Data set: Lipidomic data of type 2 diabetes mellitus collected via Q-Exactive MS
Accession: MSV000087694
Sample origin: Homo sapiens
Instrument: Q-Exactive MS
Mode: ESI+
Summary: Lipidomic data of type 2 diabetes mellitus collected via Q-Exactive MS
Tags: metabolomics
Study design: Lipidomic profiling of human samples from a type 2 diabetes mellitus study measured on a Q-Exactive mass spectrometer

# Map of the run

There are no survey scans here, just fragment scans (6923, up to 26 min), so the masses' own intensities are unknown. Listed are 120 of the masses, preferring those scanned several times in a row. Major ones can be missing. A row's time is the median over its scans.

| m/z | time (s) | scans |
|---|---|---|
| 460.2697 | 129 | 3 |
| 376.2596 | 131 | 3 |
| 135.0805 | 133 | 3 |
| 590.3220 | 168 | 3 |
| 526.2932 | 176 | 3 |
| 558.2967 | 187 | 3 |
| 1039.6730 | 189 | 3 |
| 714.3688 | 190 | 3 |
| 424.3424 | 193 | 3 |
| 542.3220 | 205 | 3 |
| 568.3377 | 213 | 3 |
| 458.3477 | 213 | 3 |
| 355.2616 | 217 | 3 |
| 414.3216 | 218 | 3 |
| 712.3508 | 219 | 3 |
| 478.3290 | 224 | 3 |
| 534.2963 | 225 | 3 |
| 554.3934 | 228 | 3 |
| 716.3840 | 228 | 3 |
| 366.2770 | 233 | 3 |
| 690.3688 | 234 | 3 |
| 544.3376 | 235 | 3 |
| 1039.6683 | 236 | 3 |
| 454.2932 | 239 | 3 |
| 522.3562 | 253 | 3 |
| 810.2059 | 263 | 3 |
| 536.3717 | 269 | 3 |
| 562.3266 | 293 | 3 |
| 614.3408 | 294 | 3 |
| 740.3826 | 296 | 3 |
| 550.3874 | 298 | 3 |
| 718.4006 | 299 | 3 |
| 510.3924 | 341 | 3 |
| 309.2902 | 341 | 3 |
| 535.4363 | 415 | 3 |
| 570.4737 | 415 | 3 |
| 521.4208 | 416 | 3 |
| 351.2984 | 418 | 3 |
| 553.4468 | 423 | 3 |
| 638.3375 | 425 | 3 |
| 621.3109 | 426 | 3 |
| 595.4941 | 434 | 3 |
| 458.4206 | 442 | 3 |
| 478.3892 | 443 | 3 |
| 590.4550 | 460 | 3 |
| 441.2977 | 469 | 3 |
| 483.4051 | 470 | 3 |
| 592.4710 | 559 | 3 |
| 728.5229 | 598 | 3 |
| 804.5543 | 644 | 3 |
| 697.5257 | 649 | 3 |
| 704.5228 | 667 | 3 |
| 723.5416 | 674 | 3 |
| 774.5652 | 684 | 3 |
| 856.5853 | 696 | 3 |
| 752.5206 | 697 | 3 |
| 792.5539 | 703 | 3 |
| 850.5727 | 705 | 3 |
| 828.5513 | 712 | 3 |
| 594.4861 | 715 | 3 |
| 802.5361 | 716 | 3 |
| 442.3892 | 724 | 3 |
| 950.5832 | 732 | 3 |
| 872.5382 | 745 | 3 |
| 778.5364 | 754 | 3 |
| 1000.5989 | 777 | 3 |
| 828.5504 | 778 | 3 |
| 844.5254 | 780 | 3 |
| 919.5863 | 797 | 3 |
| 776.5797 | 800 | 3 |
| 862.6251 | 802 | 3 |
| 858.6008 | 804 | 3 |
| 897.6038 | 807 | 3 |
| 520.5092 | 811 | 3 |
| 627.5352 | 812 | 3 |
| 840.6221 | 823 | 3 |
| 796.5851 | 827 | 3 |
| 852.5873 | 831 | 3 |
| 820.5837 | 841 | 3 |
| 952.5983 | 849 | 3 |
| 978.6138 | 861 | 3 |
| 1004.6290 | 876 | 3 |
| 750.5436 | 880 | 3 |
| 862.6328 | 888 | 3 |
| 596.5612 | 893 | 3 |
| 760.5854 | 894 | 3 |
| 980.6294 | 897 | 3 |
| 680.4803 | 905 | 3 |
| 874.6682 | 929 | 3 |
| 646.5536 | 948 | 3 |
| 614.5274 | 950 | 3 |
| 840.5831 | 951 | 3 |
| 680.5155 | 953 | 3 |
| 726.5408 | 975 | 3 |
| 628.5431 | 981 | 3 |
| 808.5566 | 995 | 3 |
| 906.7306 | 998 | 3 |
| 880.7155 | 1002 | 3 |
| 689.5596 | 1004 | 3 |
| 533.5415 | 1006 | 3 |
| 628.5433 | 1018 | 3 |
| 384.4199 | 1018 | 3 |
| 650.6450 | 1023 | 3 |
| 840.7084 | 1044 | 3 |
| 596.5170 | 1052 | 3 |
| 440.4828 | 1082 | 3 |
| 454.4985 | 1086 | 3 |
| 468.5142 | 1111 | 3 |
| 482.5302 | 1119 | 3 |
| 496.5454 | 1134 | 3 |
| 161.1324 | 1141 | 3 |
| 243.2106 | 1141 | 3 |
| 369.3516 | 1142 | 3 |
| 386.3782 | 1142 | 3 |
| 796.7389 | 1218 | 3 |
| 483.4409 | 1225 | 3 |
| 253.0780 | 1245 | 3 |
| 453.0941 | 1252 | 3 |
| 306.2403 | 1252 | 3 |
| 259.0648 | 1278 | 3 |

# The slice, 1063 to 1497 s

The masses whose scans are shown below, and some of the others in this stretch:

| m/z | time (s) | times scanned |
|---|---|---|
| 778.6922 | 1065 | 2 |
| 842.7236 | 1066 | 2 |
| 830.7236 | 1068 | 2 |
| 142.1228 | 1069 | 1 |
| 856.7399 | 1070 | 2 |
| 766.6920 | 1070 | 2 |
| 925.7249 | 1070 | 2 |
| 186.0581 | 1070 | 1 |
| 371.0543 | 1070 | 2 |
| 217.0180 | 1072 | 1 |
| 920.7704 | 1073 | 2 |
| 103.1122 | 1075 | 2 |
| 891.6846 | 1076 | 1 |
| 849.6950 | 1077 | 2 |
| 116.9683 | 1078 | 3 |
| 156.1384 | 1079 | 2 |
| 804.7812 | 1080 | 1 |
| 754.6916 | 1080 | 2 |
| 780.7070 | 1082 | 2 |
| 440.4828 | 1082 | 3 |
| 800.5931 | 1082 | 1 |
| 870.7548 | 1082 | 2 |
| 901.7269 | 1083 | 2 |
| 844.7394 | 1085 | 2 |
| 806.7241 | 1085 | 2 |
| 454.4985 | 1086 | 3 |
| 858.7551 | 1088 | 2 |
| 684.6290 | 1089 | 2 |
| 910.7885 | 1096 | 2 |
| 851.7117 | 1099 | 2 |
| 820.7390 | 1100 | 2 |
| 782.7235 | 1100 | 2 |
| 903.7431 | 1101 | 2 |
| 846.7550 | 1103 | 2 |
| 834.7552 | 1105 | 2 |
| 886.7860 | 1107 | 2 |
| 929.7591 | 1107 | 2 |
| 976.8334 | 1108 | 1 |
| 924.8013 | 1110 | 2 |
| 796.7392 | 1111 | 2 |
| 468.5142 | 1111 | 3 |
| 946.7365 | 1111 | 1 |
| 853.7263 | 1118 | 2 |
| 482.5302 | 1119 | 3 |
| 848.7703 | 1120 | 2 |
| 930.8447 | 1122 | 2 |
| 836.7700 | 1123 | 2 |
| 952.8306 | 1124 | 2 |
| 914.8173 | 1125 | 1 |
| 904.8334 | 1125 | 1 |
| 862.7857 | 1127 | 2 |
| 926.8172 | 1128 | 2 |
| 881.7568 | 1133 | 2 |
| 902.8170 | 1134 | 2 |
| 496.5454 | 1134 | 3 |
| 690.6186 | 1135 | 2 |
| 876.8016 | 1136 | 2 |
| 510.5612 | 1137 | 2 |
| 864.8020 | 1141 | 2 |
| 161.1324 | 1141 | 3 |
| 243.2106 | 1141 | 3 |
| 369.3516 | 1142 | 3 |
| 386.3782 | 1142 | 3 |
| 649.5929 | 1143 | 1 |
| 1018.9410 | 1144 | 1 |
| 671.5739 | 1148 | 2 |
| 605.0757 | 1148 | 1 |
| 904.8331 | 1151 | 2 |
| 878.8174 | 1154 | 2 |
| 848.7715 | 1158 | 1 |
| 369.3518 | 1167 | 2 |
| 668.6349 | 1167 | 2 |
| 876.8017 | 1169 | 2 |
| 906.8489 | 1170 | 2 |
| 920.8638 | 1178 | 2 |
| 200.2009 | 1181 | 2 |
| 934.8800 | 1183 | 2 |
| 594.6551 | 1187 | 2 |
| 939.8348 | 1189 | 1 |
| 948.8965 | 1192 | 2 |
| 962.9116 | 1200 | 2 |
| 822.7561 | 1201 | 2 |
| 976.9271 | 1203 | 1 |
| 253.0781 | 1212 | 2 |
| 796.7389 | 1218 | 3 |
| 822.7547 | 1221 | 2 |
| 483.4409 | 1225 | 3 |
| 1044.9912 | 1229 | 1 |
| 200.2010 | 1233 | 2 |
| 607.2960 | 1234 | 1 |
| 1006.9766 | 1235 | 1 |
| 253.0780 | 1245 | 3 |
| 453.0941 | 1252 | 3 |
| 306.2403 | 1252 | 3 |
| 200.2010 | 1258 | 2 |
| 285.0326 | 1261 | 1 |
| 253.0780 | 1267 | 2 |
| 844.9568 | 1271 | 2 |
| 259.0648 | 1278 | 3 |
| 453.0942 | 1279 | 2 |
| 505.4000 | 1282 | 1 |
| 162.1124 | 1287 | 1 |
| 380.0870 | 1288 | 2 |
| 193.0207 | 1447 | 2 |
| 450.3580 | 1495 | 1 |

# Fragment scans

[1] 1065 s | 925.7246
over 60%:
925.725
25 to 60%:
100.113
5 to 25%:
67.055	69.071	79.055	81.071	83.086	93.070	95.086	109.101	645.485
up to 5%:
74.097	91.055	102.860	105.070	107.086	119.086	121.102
Composition C59H98NaO6+; not identified further. Likely class: Glycerolipids.
Peak formulas, by exact mass: 67.055: C5H7+ | 69.071: C5H9+ | 79.055: C6H7+ | 81.071: C6H9+ | 83.086: C6H11+ | 91.055: C7H7+ | 93.070: C7H9+ | 95.086: C7H11+ | 105.070: C8H9+ | 107.086: C8H11+ | 109.101: C8H13+ | 119.086: C9H11+ | 121.102: C9H13+ | 925.725: C59H98NaO6+ precursor

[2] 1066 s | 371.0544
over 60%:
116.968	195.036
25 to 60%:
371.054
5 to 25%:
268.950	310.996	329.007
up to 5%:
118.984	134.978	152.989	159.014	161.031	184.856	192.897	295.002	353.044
Likely metal adduct ion.

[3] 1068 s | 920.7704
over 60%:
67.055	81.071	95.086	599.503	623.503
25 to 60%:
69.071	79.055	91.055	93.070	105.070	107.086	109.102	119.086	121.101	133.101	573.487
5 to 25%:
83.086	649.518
Level 3: TG 56:8 | C59H98O6 | [M+NH4]+. Only the total of carbons and double bonds is known.
Peak formulas, by exact mass: 67.055: C5H7+ | 69.071: C5H9+ | 79.055: C6H7+ | 81.071: C6H9+ | 83.086: C6H11+ | 91.055: C7H7+ | 93.070: C7H9+ | 95.086: C7H11+ | 105.070: C8H9+ | 107.086: C8H11+ | 109.102: C8H13+ | 119.086: C9H11+ | 121.101: C9H13+ | 133.101: C10H13+

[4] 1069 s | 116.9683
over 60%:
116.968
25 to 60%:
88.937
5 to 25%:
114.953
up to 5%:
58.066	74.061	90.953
Likely inorganic or metal-containing ion.

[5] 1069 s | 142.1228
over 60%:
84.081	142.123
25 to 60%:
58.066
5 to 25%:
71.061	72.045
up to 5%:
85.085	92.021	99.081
C8H16NO+; most likely C8H15NO as [M+H]+. No structure assigned.
Peak formulas, by exact mass: 58.066: C3H8N+ loss of C5H8O | 72.045: C3H6NO+ loss of C5H10 | 84.081: C5H10N+ loss of C3H6O | 142.123: C8H16NO+ precursor

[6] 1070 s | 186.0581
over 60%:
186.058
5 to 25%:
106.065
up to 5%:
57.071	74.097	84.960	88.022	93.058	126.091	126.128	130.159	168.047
Ion formula probably C8H12NO2S+.
Peak formulas, by exact mass: 57.071: C4H9+ loss of C4H3NO2S | 88.022: C3H6NS+ loss of C5H6O2 | 93.058: C6H7N+• | 106.065: C7H8N+ loss of CH4O2S | 126.091: C7H12NO+ loss of COS | 168.047: C8H10NOS+ loss of H2O | 186.058: C8H12NO2S+ precursor

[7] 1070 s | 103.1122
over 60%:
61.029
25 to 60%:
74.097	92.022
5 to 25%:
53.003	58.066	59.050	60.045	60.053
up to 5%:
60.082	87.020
By mass alone: 74.097 C4H12N+, 59.050 C3H7O+, 58.066 C3H8N+. No confident formula. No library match.

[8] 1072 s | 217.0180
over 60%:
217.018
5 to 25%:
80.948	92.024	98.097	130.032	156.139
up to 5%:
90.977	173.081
Likely inorganic or metal-containing ion. A better scan would help confirm this.

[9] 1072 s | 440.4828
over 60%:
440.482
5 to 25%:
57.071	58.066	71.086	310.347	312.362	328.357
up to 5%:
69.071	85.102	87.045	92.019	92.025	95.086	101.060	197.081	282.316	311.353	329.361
Composition C29H62NO+; not identified further.

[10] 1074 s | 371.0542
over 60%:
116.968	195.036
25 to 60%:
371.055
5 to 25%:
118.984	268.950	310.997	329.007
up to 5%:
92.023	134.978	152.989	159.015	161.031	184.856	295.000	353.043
Likely metal adduct ion.

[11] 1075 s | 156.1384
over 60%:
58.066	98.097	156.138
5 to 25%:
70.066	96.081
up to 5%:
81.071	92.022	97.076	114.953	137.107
Tentatively Triacetonamine, CC1(C)CC(=O)CC(C)(C)N1 (C9H17NO, [M+H]+).
Peak formulas, by exact mass: 58.066: C3H8N+ loss of C6H10O | 70.066: C4H8N+ loss of C5H10O | 96.081: C6H10N+ loss of C3H8O | 98.097: C6H12N+ loss of C3H6O | 156.138: C9H18NO+ precursor
Structure candidates for C9H17NO [M+H]+, most likely first: Triacetonamine, CC1(C)CC(=O)CC(C)(C)N1, p=66% | not listed, p=34%

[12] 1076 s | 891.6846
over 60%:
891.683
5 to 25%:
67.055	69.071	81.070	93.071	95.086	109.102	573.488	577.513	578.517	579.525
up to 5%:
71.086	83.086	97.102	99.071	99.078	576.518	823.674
Ion formula probably C55H96KO6+.
Peak formulas, by exact mass: 67.055: C5H7+ | 69.071: C5H9+ | 71.086: C5H11+ | 81.070: C6H9+ | 83.086: C6H11+ | 93.071: C7H9+ | 95.086: C7H11+ | 97.102: C7H13+ | 109.102: C8H13+ | 577.513: C39H70K+ | 891.683: C55H96KO6+ precursor

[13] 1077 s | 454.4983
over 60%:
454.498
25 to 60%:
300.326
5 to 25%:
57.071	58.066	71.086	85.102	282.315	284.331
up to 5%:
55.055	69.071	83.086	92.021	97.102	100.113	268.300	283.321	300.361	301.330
Composition C30H64NO+; not identified further.

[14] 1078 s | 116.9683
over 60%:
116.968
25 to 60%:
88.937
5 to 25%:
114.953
Likely inorganic or metal-containing ion.

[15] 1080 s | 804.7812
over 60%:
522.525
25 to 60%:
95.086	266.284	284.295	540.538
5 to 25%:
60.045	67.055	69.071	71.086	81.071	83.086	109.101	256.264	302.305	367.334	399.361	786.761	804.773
By mass alone: 109.101 C8H13+, 95.086 C7H11+, 83.086 C6H11+, 81.071 C6H9+, 71.086 C5H11+, 69.071 C5H9+, 67.055 C5H7+, 60.045 C2H6NO+. No confident formula. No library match.

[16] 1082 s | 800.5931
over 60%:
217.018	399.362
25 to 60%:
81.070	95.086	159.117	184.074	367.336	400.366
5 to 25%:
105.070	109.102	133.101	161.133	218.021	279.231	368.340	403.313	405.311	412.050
By mass alone: 161.133 C12H17+, 133.101 C10H13+, 109.102 C8H13+, 105.070 C8H9+, 95.086 C7H11+, 81.070 C6H9+. No confident formula. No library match.

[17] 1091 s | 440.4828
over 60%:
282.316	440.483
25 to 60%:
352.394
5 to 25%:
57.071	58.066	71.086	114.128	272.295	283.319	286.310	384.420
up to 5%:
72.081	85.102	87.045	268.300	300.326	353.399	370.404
Composition C29H62NO+; not identified further.
Peak formulas, by exact mass: 57.071: C4H9+ | 58.066: C3H8N+ | 71.086: C5H11+ | 72.081: C4H10N+ | 114.128: C7H16N+ | 282.316: C19H40N+ loss of C10H22O | 440.483: C29H62NO+ precursor

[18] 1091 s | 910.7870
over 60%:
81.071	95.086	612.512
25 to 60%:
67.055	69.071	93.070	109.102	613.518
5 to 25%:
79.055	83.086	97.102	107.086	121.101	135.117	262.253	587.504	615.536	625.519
Composition C58H104NO6+; not identified further. Likely class: Glycerolipids.
Peak formulas, by exact mass: 67.055: C5H7+ | 69.071: C5H9+ | 79.055: C6H7+ | 81.071: C6H9+ | 83.086: C6H11+ | 93.070: C7H9+ | 95.086: C7H11+ | 97.102: C7H13+ | 107.086: C8H11+ | 109.102: C8H13+ | 121.101: C9H13+ | 135.117: C10H15+ | 587.504: C38H67O4+ | 612.512: C40H68O4+• | 615.536: C40H71O4+

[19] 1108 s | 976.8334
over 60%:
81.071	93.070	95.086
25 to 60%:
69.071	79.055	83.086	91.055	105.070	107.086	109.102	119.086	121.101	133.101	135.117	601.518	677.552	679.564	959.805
triacylglycerol; TG 60:8; C63H106O6; [M+NH4]+.
Peak formulas, by exact mass: 69.071: C5H9+ | 79.055: C6H7+ | 81.071: C6H9+ | 83.086: C6H11+ | 91.055: C7H7+ | 93.070: C7H9+ | 95.086: C7H11+ | 105.070: C8H9+ | 107.086: C8H11+ | 109.102: C8H13+ | 119.086: C9H11+ | 121.101: C9H13+ | 133.101: C10H13+ | 135.117: C10H15+ | 677.552: C45H73O4+

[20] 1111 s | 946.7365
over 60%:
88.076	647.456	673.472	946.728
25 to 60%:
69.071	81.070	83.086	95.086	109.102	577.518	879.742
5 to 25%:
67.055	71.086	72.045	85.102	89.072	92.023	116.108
By mass alone: 116.108 C6H14NO+, 109.102 C8H13+, 95.086 C7H11+, 89.072 C3H9N2O+, 88.076 C4H10NO+, 85.102 C6H13+, 83.086 C6H11+, 81.070 C6H9+, 72.045 C3H6NO+, 71.086 C5H11+, 69.071 C5H9+, 67.055 C5H7+. No confident formula. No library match.

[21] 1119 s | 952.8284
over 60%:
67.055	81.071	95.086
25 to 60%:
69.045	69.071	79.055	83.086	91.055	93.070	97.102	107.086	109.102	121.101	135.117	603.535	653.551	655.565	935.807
Ion formula probably C61H110NO6+.
Peak formulas, by exact mass: 67.055: C5H7+ | 69.071: C5H9+ | 79.055: C6H7+ | 81.071: C6H9+ | 83.086: C6H11+ | 91.055: C7H7+ | 93.070: C7H9+ | 95.086: C7H11+ | 97.102: C7H13+ | 107.086: C8H11+ | 109.102: C8H13+ | 121.101: C9H13+ | 135.117: C10H15+ | 603.535: C39H71O4+ | 653.551: C43H73O4+ | 935.807: C61H107O6+ loss of NH3

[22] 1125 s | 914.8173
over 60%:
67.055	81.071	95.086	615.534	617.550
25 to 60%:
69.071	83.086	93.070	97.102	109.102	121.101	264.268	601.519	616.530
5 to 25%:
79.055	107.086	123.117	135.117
Lipid: TG 55:4 (C58H104O6, [M+NH4]+). Sum composition; the individual chains are not resolved.
Peak formulas, by exact mass: 67.055: C5H7+ | 69.071: C5H9+ | 79.055: C6H7+ | 81.071: C6H9+ | 83.086: C6H11+ | 93.070: C7H9+ | 95.086: C7H11+ | 97.102: C7H13+ | 107.086: C8H11+ | 109.102: C8H13+ | 121.101: C9H13+ | 123.117: C9H15+ | 135.117: C10H15+

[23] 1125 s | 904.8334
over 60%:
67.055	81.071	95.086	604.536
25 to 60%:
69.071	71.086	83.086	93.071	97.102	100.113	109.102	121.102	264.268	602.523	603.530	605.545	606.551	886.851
Composition C57H110NO6+; not identified further. Likely class: Glycerolipids.
Peak formulas, by exact mass: 67.055: C5H7+ | 69.071: C5H9+ | 71.086: C5H11+ | 81.071: C6H9+ | 83.086: C6H11+ | 93.071: C7H9+ | 95.086: C7H11+ | 97.102: C7H13+ | 109.102: C8H13+ | 121.102: C9H13+

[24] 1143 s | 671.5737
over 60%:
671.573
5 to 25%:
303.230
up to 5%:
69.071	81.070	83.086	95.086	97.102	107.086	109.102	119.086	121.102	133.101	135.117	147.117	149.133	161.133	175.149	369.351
C45H76NaO2+; most likely C45H76O2 as [M+Na]+. No structure assigned. Likely class: Steroids and steroid derivatives.
Peak formulas, by exact mass: 69.071: C5H9+ | 81.070: C6H9+ | 83.086: C6H11+ | 95.086: C7H11+ | 97.102: C7H13+ | 107.086: C8H11+ | 109.102: C8H13+ | 119.086: C9H11+ | 121.102: C9H13+ | 133.101: C10H13+ | 135.117: C10H15+ | 147.117: C11H15+ | 149.133: C11H17+ | 161.133: C12H17+ | 175.149: C13H19+ | 303.230: C18H32NaO2+ | 671.573: C45H76NaO2+ precursor

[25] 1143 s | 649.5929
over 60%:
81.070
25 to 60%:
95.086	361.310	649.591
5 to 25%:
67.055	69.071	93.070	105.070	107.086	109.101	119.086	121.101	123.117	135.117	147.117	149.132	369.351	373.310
Elutes with scan 24, and the two masses fit one molecule, C45H76O2, as [M+Na]+ there and [M+H]+ here. Tentatively the lipid CE 18:2 (C45H76O2, [M+H]+).
Peak formulas, by exact mass: 67.055: C5H7+ | 69.071: C5H9+ | 81.070: C6H9+ | 93.070: C7H9+ | 95.086: C7H11+ | 105.070: C8H9+ | 107.086: C8H11+ | 109.101: C8H13+ | 119.086: C9H11+ | 121.101: C9H13+ | 123.117: C9H15+ | 135.117: C10H15+ | 147.117: C11H15+ | 149.132: C11H17+ | 649.591: C45H77O2+ precursor

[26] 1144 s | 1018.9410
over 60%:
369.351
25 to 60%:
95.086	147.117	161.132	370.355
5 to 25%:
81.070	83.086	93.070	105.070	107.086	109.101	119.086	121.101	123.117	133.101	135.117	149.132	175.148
By mass alone: 135.117 C10H15+, 133.101 C10H13+, 123.117 C9H15+, 121.101 C9H13+, 119.086 C9H11+, 109.101 C8H13+, 107.086 C8H11+, 105.070 C8H9+, 95.086 C7H11+, 93.070 C7H9+, 83.086 C6H11+, 81.070 C6H9+. No confident formula. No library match.

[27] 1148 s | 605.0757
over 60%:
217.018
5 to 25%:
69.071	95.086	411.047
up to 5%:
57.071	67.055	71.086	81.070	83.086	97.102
By mass alone: 95.086 C7H11+, 69.071 C5H9+. No confident formula. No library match.

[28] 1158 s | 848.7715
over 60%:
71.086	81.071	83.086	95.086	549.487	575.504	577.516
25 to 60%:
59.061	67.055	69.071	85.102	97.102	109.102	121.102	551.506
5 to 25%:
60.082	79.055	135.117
Composition C53H102NO6+; not identified further. Likely class: Glycerolipids.
Peak formulas, by exact mass: 67.055: C5H7+ | 69.071: C5H9+ | 71.086: C5H11+ | 79.055: C6H7+ | 81.071: C6H9+ | 83.086: C6H11+ | 85.102: C6H13+ | 95.086: C7H11+ | 97.102: C7H13+ | 109.102: C8H13+ | 121.102: C9H13+ | 135.117: C10H15+ | 551.506: C35H67O4+ | 575.504: C37H67O4+

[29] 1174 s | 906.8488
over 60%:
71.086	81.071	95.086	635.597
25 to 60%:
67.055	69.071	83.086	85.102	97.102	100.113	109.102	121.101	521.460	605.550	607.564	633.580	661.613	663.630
Composition C57H112NO6+; not identified further. Likely class: Glycerolipids.
Peak formulas, by exact mass: 67.055: C5H7+ | 69.071: C5H9+ | 71.086: C5H11+ | 81.071: C6H9+ | 83.086: C6H11+ | 85.102: C6H13+ | 95.086: C7H11+ | 97.102: C7H13+ | 109.102: C8H13+ | 121.101: C9H13+ | 521.460: C33H61O4+ | 661.613: C43H81O4+ | 663.630: C43H83O4+

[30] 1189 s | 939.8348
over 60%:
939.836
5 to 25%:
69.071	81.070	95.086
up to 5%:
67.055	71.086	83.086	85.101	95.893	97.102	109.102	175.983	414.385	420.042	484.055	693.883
Ion formula probably C59H112NaO6+.
Peak formulas, by exact mass: 67.055: C5H7+ | 69.071: C5H9+ | 71.086: C5H11+ | 81.070: C6H9+ | 83.086: C6H11+ | 85.101: C6H13+ | 95.086: C7H11+ | 97.102: C7H13+ | 109.102: C8H13+ | 939.836: C59H112NaO6+ precursor

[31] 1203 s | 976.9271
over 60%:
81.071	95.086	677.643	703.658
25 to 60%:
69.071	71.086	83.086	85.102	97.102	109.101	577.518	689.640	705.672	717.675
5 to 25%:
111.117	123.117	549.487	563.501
Ion formula probably C62H122NO6+.
Peak formulas, by exact mass: 69.071: C5H9+ | 71.086: C5H11+ | 81.071: C6H9+ | 83.086: C6H11+ | 85.102: C6H13+ | 95.086: C7H11+ | 97.102: C7H13+ | 109.101: C8H13+ | 111.117: C8H15+ | 123.117: C9H15+

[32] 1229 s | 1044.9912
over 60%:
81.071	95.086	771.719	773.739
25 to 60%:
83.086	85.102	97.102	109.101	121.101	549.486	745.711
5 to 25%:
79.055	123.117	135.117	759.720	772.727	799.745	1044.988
C67H130NO6+; most likely C67H126O6 as [M+NH4]+. No structure assigned. Likely class: Glycerolipids.
Peak formulas, by exact mass: 79.055: C6H7+ | 81.071: C6H9+ | 83.086: C6H11+ | 85.102: C6H13+ | 95.086: C7H11+ | 97.102: C7H13+ | 109.101: C8H13+ | 121.101: C9H13+ | 123.117: C9H15+ | 135.117: C10H15+ | 745.711: C49H93O4+ | 773.739: C51H97O4+ | 799.745: C52H97NO4+• | 1044.988: C67H130NO6+ precursor

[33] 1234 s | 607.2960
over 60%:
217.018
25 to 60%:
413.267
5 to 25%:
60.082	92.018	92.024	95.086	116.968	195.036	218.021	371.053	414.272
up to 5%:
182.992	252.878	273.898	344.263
By mass alone: 95.086 C7H11+, 92.024 C4H2N3+, 60.082 C3H10N+. No confident formula. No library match.

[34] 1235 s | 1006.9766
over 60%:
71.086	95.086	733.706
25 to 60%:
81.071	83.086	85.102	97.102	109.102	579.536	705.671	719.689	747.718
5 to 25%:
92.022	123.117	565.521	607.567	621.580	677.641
triacylglycerol; TG 61:0; C64H124O6; [M+NH4]+. Sum composition; the individual chains are not resolved.
Peak formulas, by exact mass: 71.086: C5H11+ | 81.071: C6H9+ | 83.086: C6H11+ | 85.102: C6H13+ | 95.086: C7H11+ | 97.102: C7H13+ | 109.102: C8H13+ | 123.117: C9H15+ | 565.521: C36H69O4+ | 579.536: C37H71O4+ | 607.567: C39H75O4+

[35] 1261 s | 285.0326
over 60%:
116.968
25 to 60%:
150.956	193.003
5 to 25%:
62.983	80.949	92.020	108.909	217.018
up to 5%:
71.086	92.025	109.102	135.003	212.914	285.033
Likely inorganic or metal-containing ion.

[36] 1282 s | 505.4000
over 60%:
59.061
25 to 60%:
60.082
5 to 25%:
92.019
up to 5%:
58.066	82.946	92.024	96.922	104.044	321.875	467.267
Candidate ion formulas, none certain: C30H53N2O4+ 0.77. Top candidate: [M+H]+ of C30H52N2O4. If C30H53N2O4+: peaks explained: 60.082 C3H10N+, 59.061 C2H7N2+, 58.066 C3H8N+. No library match.

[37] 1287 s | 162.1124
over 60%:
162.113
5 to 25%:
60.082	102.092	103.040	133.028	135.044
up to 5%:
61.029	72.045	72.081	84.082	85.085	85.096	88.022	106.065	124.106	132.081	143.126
Tentatively Carnitine, C[N+](C)(C)CC(O)CC(=O)O (C7H16NO3, [M]+).
Peak formulas, by exact mass: 60.082: C3H10N+ loss of C4H6O3 | 61.029: C2H5O2+ loss of C5H11NO | 72.045: C3H6NO+ loss of C4H10O2 | 72.081: C4H10N+ loss of C3H6O3 | 84.082: C5H10N+ loss of C2H6O3 | 102.092: C5H12NO+ loss of C2H4O2 | 103.040: C4H7O3+ loss of C3H9N | 162.113: C7H16NO3+ precursor
Structure candidates for C7H16NO3 [M]+, most likely first: Carnitine, C[N+](C)(C)CC(O)CC(=O)O, p=56% | CC(=O)OC(O)C[N+](C)(C)C (in silico), p=9% | (2-hydroxy-3-methoxy-3-oxopropyl)-trimethylazanium, COC(=O)C(O)C[N+](C)(C)C, p=3% | not listed, p=32%

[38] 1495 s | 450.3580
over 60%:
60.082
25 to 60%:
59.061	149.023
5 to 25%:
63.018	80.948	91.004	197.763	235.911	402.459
By mass alone: 60.082 C3H10N+, 59.061 C2H7N2+. No confident formula. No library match.

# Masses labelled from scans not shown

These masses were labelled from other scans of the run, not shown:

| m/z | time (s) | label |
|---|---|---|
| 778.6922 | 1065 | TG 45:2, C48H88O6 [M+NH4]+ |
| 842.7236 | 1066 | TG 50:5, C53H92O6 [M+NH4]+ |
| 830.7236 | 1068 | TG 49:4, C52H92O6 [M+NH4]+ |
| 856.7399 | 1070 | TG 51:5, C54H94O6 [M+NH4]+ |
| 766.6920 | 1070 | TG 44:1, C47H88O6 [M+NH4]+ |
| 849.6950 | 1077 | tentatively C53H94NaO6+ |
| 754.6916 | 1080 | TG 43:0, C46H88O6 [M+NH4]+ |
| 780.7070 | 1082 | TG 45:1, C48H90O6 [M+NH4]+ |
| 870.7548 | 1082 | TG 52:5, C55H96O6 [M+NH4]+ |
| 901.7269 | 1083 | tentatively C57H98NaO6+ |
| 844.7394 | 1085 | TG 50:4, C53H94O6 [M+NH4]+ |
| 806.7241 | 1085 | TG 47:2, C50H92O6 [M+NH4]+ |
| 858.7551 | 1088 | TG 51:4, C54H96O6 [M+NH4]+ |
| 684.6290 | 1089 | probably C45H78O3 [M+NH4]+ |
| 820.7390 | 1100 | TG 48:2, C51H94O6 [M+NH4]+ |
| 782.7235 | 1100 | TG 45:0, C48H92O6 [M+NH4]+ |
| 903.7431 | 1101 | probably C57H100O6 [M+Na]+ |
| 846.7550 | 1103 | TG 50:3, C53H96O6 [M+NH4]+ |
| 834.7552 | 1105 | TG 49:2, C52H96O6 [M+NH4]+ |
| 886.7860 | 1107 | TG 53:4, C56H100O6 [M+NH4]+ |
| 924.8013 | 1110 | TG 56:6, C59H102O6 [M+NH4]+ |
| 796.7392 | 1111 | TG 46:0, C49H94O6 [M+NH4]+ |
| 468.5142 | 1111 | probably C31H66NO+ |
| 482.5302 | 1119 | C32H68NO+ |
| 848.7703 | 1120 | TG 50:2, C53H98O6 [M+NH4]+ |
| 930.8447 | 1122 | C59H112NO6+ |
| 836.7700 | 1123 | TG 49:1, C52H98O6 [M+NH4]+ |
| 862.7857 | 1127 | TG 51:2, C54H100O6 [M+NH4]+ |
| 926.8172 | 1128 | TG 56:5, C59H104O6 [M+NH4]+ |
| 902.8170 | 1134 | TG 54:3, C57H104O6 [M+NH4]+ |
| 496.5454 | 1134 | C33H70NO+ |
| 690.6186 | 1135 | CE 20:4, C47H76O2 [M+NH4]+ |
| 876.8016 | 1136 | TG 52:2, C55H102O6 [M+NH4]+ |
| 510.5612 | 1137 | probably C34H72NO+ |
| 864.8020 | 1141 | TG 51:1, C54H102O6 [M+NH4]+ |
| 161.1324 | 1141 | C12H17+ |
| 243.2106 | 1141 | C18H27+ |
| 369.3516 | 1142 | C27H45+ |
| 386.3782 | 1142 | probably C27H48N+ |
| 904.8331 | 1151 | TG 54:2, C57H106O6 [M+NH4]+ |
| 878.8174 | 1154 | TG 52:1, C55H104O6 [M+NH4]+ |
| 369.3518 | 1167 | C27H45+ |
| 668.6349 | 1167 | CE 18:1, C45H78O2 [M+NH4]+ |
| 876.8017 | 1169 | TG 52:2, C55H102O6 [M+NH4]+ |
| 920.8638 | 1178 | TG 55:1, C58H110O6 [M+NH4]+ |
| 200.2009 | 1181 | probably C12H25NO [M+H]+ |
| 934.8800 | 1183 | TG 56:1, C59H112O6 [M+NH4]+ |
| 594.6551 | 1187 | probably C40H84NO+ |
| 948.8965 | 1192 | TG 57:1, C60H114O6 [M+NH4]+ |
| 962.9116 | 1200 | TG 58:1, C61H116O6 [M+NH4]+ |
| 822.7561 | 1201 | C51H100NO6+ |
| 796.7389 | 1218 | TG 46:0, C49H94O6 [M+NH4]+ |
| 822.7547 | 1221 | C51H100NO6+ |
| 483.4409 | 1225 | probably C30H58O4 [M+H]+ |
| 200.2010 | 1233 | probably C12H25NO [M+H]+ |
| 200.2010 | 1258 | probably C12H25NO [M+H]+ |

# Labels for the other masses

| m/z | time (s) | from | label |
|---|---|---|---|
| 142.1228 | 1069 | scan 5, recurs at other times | probably C8H15NO [M+H]+ (perhaps background, or a peak's tail) |
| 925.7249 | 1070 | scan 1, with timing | probably [M+Na]+ of the molecule that gives 920.7704 (TG 56:8) |
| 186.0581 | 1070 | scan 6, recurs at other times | tentatively C8H12NO2S+ (perhaps background, or a peak's tail) |
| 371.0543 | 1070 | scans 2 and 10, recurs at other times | probably a metal adduct ion (perhaps background, or a peak's tail) |
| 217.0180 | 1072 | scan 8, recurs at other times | probably an inorganic or metal-containing ion (perhaps background, or a peak's tail) |
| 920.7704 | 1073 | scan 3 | TG 56:8, C59H98O6 [M+NH4]+ |
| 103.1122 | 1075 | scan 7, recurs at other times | unknown (perhaps background, or a peak's tail) |
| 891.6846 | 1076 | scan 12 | tentatively C55H96KO6+ |
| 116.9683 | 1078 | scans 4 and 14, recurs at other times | probably an inorganic or metal-containing ion (perhaps background, or a peak's tail) |
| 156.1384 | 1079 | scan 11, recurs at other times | tentatively Triacetonamine, C9H17NO [M+H]+, usually a lab contaminant (perhaps background, or a peak's tail) |
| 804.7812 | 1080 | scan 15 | unknown |
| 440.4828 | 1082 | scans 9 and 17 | probably C29H62NO+ |
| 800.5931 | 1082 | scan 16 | unknown |
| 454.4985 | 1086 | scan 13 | probably C30H64NO+ |
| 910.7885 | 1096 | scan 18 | C58H104NO6+ |
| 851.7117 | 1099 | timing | probably [M+Na]+ of the molecule that gives 846.7550 (TG 50:3) |
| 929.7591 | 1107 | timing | probably [M+Na]+ of the molecule that gives 924.8013 (TG 56:6) |
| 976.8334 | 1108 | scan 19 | TG 60:8, C63H106O6 [M+NH4]+ |
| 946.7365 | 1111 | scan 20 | unknown |
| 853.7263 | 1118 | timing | probably [M+Na]+ of the molecule that gives 848.7703 (TG 50:2) |
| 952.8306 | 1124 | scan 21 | tentatively C61H110NO6+ |
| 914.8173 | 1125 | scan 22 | TG 55:4, C58H104O6 [M+NH4]+ |
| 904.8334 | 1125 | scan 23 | C57H110NO6+ |
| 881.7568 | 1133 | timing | probably [M+Na]+ of the molecule that gives 876.8016 (TG 52:2) |
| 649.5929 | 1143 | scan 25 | tentatively CE 18:2, C45H76O2 [M+H]+ |
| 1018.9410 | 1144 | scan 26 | unknown |
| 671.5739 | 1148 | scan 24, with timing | probably [M+Na]+ of the molecule that gives 649.5929 (tentatively CE 18:2) |
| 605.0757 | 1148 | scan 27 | unknown |
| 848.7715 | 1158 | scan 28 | C53H102NO6+ |
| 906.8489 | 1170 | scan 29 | C57H112NO6+ |
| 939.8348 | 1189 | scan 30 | tentatively C59H112NaO6+ |
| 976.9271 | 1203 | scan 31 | tentatively C62H122NO6+ |
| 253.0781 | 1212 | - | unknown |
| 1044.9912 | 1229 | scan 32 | probably C67H126O6 [M+NH4]+ |
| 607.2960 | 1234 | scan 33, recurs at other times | unknown (perhaps background, or a peak's tail) |
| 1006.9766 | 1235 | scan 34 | TG 61:0, C64H124O6 [M+NH4]+ |
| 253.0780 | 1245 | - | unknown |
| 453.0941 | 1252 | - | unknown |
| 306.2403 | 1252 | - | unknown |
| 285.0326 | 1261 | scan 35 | probably an inorganic or metal-containing ion |
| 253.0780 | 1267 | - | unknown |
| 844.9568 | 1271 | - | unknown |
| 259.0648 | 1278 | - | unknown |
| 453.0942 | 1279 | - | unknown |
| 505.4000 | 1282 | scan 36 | unknown |
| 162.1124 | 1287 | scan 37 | tentatively Carnitine, C7H16NO3 [M]+ |
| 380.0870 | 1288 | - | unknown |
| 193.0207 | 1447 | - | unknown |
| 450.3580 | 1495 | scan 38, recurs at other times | unknown (perhaps background, or a peak's tail) |

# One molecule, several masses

- At 1073 s, 2 masses probably come from one molecule, TG 56:8 (C59H98O6): 920.7704 [M+NH4]+ and 925.7249 [M+Na]+.
- At 1103 s, 2 masses probably come from one molecule, TG 50:3 (C53H96O6): 846.7550 [M+NH4]+ and 851.7117 [M+Na]+.
- At 1110 s, 2 masses probably come from one molecule, TG 56:6 (C59H102O6): 924.8013 [M+NH4]+ and 929.7591 [M+Na]+.
- At 1120 s, 2 masses probably come from one molecule, TG 50:2 (C53H98O6): 848.7703 [M+NH4]+ and 853.7263 [M+Na]+.
- At 1136 s, 2 masses probably come from one molecule, TG 52:2 (C55H102O6): 876.8016 [M+NH4]+ and 881.7568 [M+Na]+.
- At 1143 s, 2 masses probably come from one molecule, tentatively CE 18:2 (C45H76O2): 649.5929 [M+H]+ and 671.5739 [M+Na]+.